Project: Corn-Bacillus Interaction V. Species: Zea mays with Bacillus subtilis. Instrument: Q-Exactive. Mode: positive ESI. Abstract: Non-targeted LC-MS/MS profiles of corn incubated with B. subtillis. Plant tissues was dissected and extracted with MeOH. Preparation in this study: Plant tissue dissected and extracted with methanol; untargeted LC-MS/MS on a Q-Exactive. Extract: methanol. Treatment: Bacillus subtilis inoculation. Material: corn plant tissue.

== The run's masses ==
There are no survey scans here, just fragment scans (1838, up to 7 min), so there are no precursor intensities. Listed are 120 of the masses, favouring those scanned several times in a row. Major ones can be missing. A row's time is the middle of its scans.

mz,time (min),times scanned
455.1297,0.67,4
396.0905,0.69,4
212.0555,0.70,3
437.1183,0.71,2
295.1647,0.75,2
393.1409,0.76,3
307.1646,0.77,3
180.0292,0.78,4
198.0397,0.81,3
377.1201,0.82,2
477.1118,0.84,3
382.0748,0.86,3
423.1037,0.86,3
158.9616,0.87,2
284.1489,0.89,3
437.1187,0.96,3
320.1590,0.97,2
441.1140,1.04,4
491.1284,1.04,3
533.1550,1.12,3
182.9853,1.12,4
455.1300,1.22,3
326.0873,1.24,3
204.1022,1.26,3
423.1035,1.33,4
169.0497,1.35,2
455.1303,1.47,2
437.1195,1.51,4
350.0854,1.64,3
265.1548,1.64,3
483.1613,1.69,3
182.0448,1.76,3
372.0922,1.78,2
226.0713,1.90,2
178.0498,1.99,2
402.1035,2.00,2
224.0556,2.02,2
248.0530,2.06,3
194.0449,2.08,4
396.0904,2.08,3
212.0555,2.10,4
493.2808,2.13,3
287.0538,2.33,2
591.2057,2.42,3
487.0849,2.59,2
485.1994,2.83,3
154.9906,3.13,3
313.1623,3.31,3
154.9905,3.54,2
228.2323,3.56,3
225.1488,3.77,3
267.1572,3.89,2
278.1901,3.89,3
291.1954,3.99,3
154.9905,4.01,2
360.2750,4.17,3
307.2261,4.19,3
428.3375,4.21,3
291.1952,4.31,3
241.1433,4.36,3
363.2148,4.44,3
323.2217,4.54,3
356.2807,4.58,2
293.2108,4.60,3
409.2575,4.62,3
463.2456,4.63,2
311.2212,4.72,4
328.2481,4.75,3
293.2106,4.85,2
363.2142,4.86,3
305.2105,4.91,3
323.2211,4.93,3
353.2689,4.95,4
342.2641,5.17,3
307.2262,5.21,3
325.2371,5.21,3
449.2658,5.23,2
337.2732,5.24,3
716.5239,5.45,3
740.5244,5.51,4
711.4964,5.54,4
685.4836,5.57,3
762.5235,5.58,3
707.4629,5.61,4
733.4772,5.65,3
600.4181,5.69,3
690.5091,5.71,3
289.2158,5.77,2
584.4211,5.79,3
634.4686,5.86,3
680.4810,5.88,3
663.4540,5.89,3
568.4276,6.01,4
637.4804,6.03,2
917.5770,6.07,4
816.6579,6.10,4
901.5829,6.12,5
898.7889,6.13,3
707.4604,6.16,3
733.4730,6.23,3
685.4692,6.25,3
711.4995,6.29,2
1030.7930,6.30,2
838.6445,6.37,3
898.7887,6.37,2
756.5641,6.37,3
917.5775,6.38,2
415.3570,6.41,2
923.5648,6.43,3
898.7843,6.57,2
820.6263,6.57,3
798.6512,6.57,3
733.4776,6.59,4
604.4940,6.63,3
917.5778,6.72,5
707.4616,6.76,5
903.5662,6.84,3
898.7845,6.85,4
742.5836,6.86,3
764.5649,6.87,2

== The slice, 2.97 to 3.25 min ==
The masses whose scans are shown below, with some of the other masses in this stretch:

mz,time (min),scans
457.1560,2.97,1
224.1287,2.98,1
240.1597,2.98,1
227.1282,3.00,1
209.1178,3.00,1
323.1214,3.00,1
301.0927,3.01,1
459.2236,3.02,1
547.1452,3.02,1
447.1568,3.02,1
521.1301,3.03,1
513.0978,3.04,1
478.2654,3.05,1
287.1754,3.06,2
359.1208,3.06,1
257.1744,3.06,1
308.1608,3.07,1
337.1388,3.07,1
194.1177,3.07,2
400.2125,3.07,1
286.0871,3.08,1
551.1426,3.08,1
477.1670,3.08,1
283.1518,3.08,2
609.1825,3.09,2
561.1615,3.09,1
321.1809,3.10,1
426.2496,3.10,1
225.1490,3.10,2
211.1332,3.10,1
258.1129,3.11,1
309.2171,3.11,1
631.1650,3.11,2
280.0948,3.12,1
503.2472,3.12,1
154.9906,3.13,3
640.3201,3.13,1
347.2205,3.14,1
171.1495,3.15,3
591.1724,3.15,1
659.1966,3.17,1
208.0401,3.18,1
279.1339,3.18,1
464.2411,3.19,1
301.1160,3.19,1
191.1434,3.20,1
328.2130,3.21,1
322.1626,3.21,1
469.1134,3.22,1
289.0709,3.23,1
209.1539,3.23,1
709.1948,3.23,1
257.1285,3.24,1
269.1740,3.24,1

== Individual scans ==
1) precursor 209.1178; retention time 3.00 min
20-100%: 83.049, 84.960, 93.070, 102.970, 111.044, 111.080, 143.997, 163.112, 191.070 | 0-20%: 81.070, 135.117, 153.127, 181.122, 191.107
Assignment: Ion formula C12H17O3+; adduct and structure open. Estimated probability 1.00.
Peaks: 81.070 C6H9+ | 83.049 C5H7O+ | 93.070 C7H9+ | 111.044 C6H7O2+ | 111.080 C7H11O+ | 135.117 C10H15+ | 153.127 C10H17O+ | 163.112 C11H15O+ | 181.122 C11H17O2+ | 191.107 C12H15O2+

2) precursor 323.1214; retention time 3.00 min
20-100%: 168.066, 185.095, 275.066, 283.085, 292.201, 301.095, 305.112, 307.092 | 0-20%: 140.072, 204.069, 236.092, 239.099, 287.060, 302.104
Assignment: Losses from the precursor: H2O to 305.112. Formula: undetermined. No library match.

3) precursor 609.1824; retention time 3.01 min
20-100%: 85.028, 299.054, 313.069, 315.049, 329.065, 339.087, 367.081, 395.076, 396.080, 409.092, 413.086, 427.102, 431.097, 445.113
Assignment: [M+H]+ of C28H32O15. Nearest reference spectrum Diosmin, COc1ccc(-c2cc(=O)c3c(O)cc(OC4OC(COC5OC(C)C(O)C(O)C5O)C(O)C(O)C4O)cc3o2)cc1O; the fit is partial, so an isomer is as likely. (Phenylpropanoids and polyketides > Flavonoids).
Peaks: 329.065 C17H13O7+ | 339.087 C19H15O6+ | 367.081 C20H15O7+ | 413.086 C21H17O9+ | 431.097 C21H19O10+ | 445.113 C22H21O10+

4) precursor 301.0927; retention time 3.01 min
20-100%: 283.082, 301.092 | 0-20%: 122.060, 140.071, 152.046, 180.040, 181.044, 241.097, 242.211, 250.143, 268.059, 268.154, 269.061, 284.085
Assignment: Best ion formula, uncertain: C14H13N4O4+. Estimated probability 0.67.
Peaks: 152.046 C6H6N3O2+ | 180.040 C7H6N3O3+ | 268.059 C13H8N4O3+• | 283.082 C14H11N4O3+ | 301.092 C14H13N4O4+ (precursor)

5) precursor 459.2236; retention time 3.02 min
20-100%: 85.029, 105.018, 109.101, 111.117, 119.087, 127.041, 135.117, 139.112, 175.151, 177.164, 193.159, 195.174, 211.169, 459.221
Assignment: [M+H]+ of C22H34O10; a weak lead is CC1=CC(=O)CC(C)(C)C1CCC(C)OC1OC(COC(=O)CC(=O)O)C(O)C(O)C1O or something close to it. Estimated probability 0.65. Class: Fatty Acyls.
Peaks: 85.029 C4H5O2+ | 105.018 C3H5O4+ | 109.101 C8H13+ | 111.117 C8H15+ | 135.117 C10H15+ | 139.112 C9H15O+ | 177.164 C13H21+ | 193.159 C13H21O+ | 195.174 C13H23O+ | 211.169 C13H23O2+ | 459.221 C22H35O10+ (precursor)

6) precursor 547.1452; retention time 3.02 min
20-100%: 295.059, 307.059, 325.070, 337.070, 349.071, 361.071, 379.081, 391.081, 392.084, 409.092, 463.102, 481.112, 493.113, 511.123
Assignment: Ion formula C26H27O13+; adduct and structure open. Estimated probability 1.00. Class: Flavonoids.
Peaks: 295.059 C17H11O5+ | 307.059 C18H11O5+ | 325.070 C18H13O6+ | 337.070 C19H13O6+ | 349.071 C20H13O6+ | 379.081 C21H15O7+ | 409.092 C22H17O8+ | 463.102 C25H19O9+ | 481.112 C25H21O10+ | 493.113 C26H21O10+ | 511.123 C26H23O11+

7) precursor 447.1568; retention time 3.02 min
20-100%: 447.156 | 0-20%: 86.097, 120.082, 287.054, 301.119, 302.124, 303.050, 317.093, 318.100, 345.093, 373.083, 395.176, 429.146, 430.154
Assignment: Ion C20H28N2NaO6S+, likely [M+Na]+ of C20H28N2O6S; structure open. A better scan would help confirm this. Estimated probability 0.71.
Peaks: 86.097 C5H12N+ | 287.054 C13H12NaO6+ | 317.093 C14H18N2NaO3S+ | 373.083 C16H18N2NaO5S+ | 429.146 C20H26N2NaO5S+ | 430.154 C20H27N2NaO5S+• | 447.156 C20H28N2NaO6S+ (precursor)

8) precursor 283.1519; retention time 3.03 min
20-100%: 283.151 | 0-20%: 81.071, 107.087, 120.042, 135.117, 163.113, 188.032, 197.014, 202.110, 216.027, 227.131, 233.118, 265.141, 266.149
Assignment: Best ion formula, uncertain: C13H24NaO5+.

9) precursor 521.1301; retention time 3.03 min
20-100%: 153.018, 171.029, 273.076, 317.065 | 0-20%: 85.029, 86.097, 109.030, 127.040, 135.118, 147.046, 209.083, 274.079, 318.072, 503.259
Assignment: [M+H]+ of C24H24O13; a weak lead is O=C(O)CC(=O)OCC1OC(Oc2cc(O)c3c(c2)OC(c2ccc(O)cc2)CC3=O)C(O)C(O)C1O or something close to it. Estimated probability 0.52. Class: Flavonoids.
Structure candidates for C24H24O13 [M+H]+, most likely first: O=C(O)CC(=O)OCC1OC(Oc2cc(O)c3c(c2)OC(c2ccc(O)cc2)CC3=O)C(O)C(O)C1O (32%) | not listed (68%)
Peaks: 85.029 C4H5O2+ | 153.018 C7H5O4+ | 171.029 C7H7O5+ | 273.076 C15H13O5+ | 317.065 C16H13O7+

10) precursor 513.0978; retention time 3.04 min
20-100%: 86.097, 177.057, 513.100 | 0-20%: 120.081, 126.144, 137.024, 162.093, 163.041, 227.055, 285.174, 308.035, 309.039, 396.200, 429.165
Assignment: Small ions: 120.081 C8H10N+, 86.097 C5H12N+. Often a marker: 120.081 (phenylalanine immonium), 86.097 (leucine or isoleucine immonium); isomers are possible. Formula: undetermined. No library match.

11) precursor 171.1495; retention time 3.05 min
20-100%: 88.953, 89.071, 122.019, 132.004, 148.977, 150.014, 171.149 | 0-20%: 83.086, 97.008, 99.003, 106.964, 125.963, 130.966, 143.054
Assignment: Best ion formula, uncertain: C9H19N2O+. This spectrum alone may not be enough to confirm it. Much of the strong signal is not assigned to this ion.

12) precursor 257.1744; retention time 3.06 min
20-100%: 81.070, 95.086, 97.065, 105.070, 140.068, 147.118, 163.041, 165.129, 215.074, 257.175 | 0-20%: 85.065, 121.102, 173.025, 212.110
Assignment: Ion C14H25O4+, likely [M+H]+ of C14H24O4; structure open. Estimated probability 0.84.
Peaks: 81.070 C6H9+ | 85.065 C5H9O+ | 95.086 C7H11+ | 97.065 C6H9O+ | 105.070 C8H9+ | 121.102 C9H13+ | 257.175 C14H25O4+ (precursor)

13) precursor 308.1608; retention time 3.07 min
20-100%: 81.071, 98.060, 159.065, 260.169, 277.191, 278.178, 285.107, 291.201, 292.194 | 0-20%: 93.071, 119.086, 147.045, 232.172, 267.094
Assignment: Small ions: 119.086 C9H11+, 93.071 C7H9+, 81.071 C6H9+. Formula: undetermined. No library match.

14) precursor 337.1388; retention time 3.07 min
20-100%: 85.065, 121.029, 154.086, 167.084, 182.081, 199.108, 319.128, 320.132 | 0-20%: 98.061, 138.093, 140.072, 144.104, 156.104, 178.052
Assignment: Losses from the precursor: H2O to 319.128. Small ions: 98.061 C5H8NO+. Formula: undetermined. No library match.

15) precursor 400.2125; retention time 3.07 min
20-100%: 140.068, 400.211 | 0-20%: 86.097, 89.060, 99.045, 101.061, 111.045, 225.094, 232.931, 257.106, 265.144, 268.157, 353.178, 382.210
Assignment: Small ions: 111.045 C6H7O2+, 101.061 C5H9O2+, 99.045 C5H7O2+, 89.060 C4H9O2+, 86.097 C5H12N+. Formula: undetermined. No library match.

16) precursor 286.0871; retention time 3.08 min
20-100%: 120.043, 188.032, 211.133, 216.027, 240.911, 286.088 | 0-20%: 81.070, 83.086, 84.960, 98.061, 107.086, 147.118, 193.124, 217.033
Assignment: Small ions: 107.086 C8H11+, 98.061 C5H8NO+, 83.086 C6H11+, 81.070 C6H9+. Formula: undetermined. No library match.

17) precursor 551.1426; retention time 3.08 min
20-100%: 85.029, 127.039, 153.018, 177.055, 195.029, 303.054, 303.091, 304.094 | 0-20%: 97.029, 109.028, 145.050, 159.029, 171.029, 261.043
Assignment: Small ions: 97.029 C5H5O2+, 85.029 C4H5O2+. Formula: undetermined. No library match.

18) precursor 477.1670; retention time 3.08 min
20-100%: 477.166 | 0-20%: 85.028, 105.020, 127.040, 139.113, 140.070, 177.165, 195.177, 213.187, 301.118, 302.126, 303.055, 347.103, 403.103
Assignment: Small ions: 85.028 C4H5O2+. Formula: undetermined. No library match.

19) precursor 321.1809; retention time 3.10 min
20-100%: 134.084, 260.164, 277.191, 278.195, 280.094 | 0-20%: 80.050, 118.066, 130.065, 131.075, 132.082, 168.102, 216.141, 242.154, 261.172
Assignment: Losses from the precursor: CO2 to 277.191. Small ions: 130.065 C9H8N+, 80.050 C5H6N+. Candidate ion formulas, none certain: C17H25N2O4+, score 0.22. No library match.

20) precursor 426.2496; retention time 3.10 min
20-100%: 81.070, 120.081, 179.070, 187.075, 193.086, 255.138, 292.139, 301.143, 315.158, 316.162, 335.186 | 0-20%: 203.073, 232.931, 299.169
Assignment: Losses from the precursor: C3H9NO2 to 335.186. Small ions: 120.081 C8H10N+, 81.070 C6H9+. Often a marker: 120.081 (phenylalanine immonium); isomers are possible. Formula: undetermined. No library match.

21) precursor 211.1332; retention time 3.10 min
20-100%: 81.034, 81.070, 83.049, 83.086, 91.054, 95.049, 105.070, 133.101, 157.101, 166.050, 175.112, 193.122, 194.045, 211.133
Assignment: Tentatively 2-furan-octanoic acid, O=C(O)CCCCCCCc1ccco1 (C12H18O3, [M+H]+). Estimated probability 0.52.
Structure candidates for C12H18O3 [M+H]+, most likely first: 2-furan-octanoic acid, O=C(O)CCCCCCCc1ccco1 (52%) | not listed (48%)
Peaks: 81.034 C5H5O+ | 81.070 C6H9+ | 83.049 C5H7O+ | 83.086 C6H11+ | 91.054 C7H7+ | 95.049 C6H7O+ | 105.070 C8H9+ | 133.101 C10H13+ | 157.101 C12H13+ | 175.112 C12H15O+ | 193.122 C12H17O2+ | 211.133 C12H19O3+ (precursor)

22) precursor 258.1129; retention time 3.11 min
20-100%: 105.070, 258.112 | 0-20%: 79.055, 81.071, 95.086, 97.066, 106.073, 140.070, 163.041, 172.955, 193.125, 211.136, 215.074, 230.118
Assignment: Ion formula C15H16NO3+; adduct and structure open. Estimated probability 0.94.
Peaks: 97.066 C6H9O+ | 105.070 C8H9+ | 230.118 C14H16NO2+ | 258.112 C15H16NO3+ (precursor)

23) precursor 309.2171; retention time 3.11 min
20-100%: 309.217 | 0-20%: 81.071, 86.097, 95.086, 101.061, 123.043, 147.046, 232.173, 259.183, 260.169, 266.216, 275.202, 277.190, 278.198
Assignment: Best ion formula, uncertain: C17H29N2O3+. A better scan would help confirm this. Estimated probability 0.71.
Peaks: 81.071 C6H9+ | 86.097 C5H12N+ | 95.086 C7H11+ | 101.061 C5H9O2+ | 277.190 C16H25N2O2+ | 278.198 C16H26N2O2+• | 309.217 C17H29N2O3+ (precursor)

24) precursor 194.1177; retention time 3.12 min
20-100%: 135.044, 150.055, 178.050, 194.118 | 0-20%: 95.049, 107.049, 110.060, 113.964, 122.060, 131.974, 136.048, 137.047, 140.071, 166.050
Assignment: Ion C11H16NO2+, likely [M+H]+ of C11H15NO2; structure open. Estimated probability 0.73.
Peaks: 95.049 C6H7O+ | 107.049 C7H7O+ | 110.060 C6H8NO+ | 122.060 C7H8NO+ | 135.044 C8H7O2+ | 140.071 C7H10NO2+ | 150.055 C8H8NO2+ | 194.118 C11H16NO2+ (precursor)

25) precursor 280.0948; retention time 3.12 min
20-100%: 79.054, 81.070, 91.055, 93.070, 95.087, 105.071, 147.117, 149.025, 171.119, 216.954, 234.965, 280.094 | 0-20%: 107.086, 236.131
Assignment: Ion C15H15NNaO3+, likely [M+Na]+ of C15H15NO3; structure open. This ion alone may not settle the call. Estimated probability 0.72.
Peaks: 79.054 C6H7+ | 81.070 C6H9+ | 91.055 C7H7+ | 93.070 C7H9+ | 95.087 C7H11+ | 105.071 C8H9+ | 107.086 C8H11+ | 280.094 C15H15NNaO3+ (precursor)

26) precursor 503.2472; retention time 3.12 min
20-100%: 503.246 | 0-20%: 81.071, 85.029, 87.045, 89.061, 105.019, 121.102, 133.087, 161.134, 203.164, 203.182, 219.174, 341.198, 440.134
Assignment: Small ions: 105.019 C3H5O4+, 89.061 C4H9O2+, 87.045 C4H7O2+, 85.029 C4H5O2+, 81.071 C6H9+. Often a marker: 89.061 (polyethylene glycol unit); isomers are possible. Formula: undetermined. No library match.

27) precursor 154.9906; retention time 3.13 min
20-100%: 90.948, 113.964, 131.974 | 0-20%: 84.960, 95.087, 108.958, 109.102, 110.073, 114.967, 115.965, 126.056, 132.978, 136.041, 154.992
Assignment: Reads as inorganic or metal-containing ion. Estimated probability 0.80.

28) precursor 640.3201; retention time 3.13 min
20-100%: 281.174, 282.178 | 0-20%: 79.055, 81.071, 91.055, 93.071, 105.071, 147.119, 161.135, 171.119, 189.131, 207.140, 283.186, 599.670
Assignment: Ion C28H50NO15+, likely [M+NH4]+ of C28H46O15; structure open. Estimated probability 0.97.
Peaks: 79.055 C6H7+ | 81.071 C6H9+ | 93.071 C7H9+ | 105.071 C8H9+ | 281.174 C16H25O4+

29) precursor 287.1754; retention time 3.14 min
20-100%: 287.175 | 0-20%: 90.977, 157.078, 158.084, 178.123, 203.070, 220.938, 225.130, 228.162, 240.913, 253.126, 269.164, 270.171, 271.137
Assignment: Ion C17H23N2O2+, likely [M+H]+ of C17H22N2O2; structure open.

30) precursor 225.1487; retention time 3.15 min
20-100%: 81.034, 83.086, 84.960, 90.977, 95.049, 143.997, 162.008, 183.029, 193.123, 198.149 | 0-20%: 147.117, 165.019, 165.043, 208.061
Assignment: Ion C13H21O3+, likely [M+H]+ of C13H20O3; structure open. Much of the strong signal is not assigned to this ion.

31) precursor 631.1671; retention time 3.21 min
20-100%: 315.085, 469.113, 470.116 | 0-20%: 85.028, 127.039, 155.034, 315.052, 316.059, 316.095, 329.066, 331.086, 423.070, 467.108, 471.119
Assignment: This mass peaks at the same time as that of scan 3, and together they fit one molecule, C28H32O15, as [M+H]+ there and [M+Na]+ here. Going by this scan only: Best ion formula, uncertain: C30H31O15+. Estimated probability 0.67.
Peaks: 85.028 C4H5O2+ | 127.039 C6H7O3+ | 155.034 C7H7O4+ | 315.085 C17H15O6+ | 316.095 C17H16O6+• | 329.066 C17H13O7+ | 423.070 C22H15O9+ | 469.113 C24H21O10+

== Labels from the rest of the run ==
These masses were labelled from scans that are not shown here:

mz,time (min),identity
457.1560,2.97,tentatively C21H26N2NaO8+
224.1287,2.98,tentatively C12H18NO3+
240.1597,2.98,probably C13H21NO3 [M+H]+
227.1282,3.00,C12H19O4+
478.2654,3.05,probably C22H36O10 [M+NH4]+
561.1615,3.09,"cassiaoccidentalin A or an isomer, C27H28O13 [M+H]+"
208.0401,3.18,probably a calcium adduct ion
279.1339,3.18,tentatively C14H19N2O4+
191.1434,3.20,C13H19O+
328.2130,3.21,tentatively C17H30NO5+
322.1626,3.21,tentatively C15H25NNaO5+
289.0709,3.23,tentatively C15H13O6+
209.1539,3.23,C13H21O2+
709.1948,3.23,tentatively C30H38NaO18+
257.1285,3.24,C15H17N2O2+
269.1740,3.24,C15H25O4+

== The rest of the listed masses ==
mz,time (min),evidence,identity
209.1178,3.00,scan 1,C12H17O3+
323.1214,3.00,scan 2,unassigned
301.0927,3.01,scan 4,tentatively C14H13N4O4+
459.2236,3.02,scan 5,"tentatively CC1=CC(=O)CC(C)(C)C1CCC(C)OC1OC(COC(=O)CC(=O)O)C(O)C(O)C1O or an isomer, C22H34O10 [M+H]+"
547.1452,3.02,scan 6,C26H27O13+
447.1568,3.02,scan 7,probably C20H28N2O6S [M+Na]+
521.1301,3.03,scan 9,"tentatively O=C(O)CC(=O)OCC1OC(Oc2cc(O)c3c(c2)OC(c2ccc(O)cc2)CC3=O)C(O)C(O)C1O or an isomer, C24H24O13 [M+H]+"
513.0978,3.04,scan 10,unassigned
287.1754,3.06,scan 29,probably C17H22N2O2 [M+H]+
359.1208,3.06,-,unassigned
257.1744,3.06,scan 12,probably C14H24O4 [M+H]+
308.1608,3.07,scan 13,unassigned
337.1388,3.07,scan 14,unassigned
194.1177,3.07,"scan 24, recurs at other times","probably C11H15NO2 [M+H]+ (perhaps background, or a peak's tail)"
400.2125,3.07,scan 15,unassigned
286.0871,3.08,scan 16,unassigned
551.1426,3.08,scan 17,unassigned
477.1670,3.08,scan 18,unassigned
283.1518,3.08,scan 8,tentatively C13H24NaO5+
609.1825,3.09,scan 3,"tentatively Diosmin or an isomer, C28H32O15 [M+H]+"
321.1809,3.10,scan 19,unassigned
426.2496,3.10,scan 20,unassigned
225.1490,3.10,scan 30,probably C13H20O3 [M+H]+ (the spectrum may be mixed)
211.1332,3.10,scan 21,"tentatively 2-furan-octanoic acid, C12H18O3 [M+H]+"
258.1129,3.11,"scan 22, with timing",probably [M+H]+ of the molecule that gives 280.0948 (C15H15NO3)
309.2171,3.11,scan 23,tentatively C17H29N2O3+
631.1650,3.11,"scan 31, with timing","tentatively C30H31O15+, though it may just be [M+Na]+ of the molecule that gives 609.1825 (tentatively Diosmin or an isomer)"
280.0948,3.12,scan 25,probably C15H15NO3 [M+Na]+
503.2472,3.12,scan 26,unassigned
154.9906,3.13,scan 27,probably an inorganic or metal-containing ion
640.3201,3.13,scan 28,probably C28H46O15 [M+NH4]+
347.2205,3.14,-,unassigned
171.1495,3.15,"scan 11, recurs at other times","tentatively C9H19N2O+ (the spectrum may be mixed) (perhaps background, or a peak's tail)"
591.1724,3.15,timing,probably [M+H-H2O]+ of the molecule that gives 609.1825 (tentatively Diosmin or an isomer)
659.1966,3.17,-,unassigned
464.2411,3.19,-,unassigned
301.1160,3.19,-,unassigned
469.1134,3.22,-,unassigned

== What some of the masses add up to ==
- At 3.09 min, 2 masses probably come from one molecule, tentatively Diosmin or an isomer (C28H32O15): 609.1825 [M+H]+ and 591.1724 [M+H-H2O]+.
- At 3.12 min, 2 masses probably come from one molecule, C15H15NO3: 280.0948 [M+Na]+ and 258.1129 [M+H]+.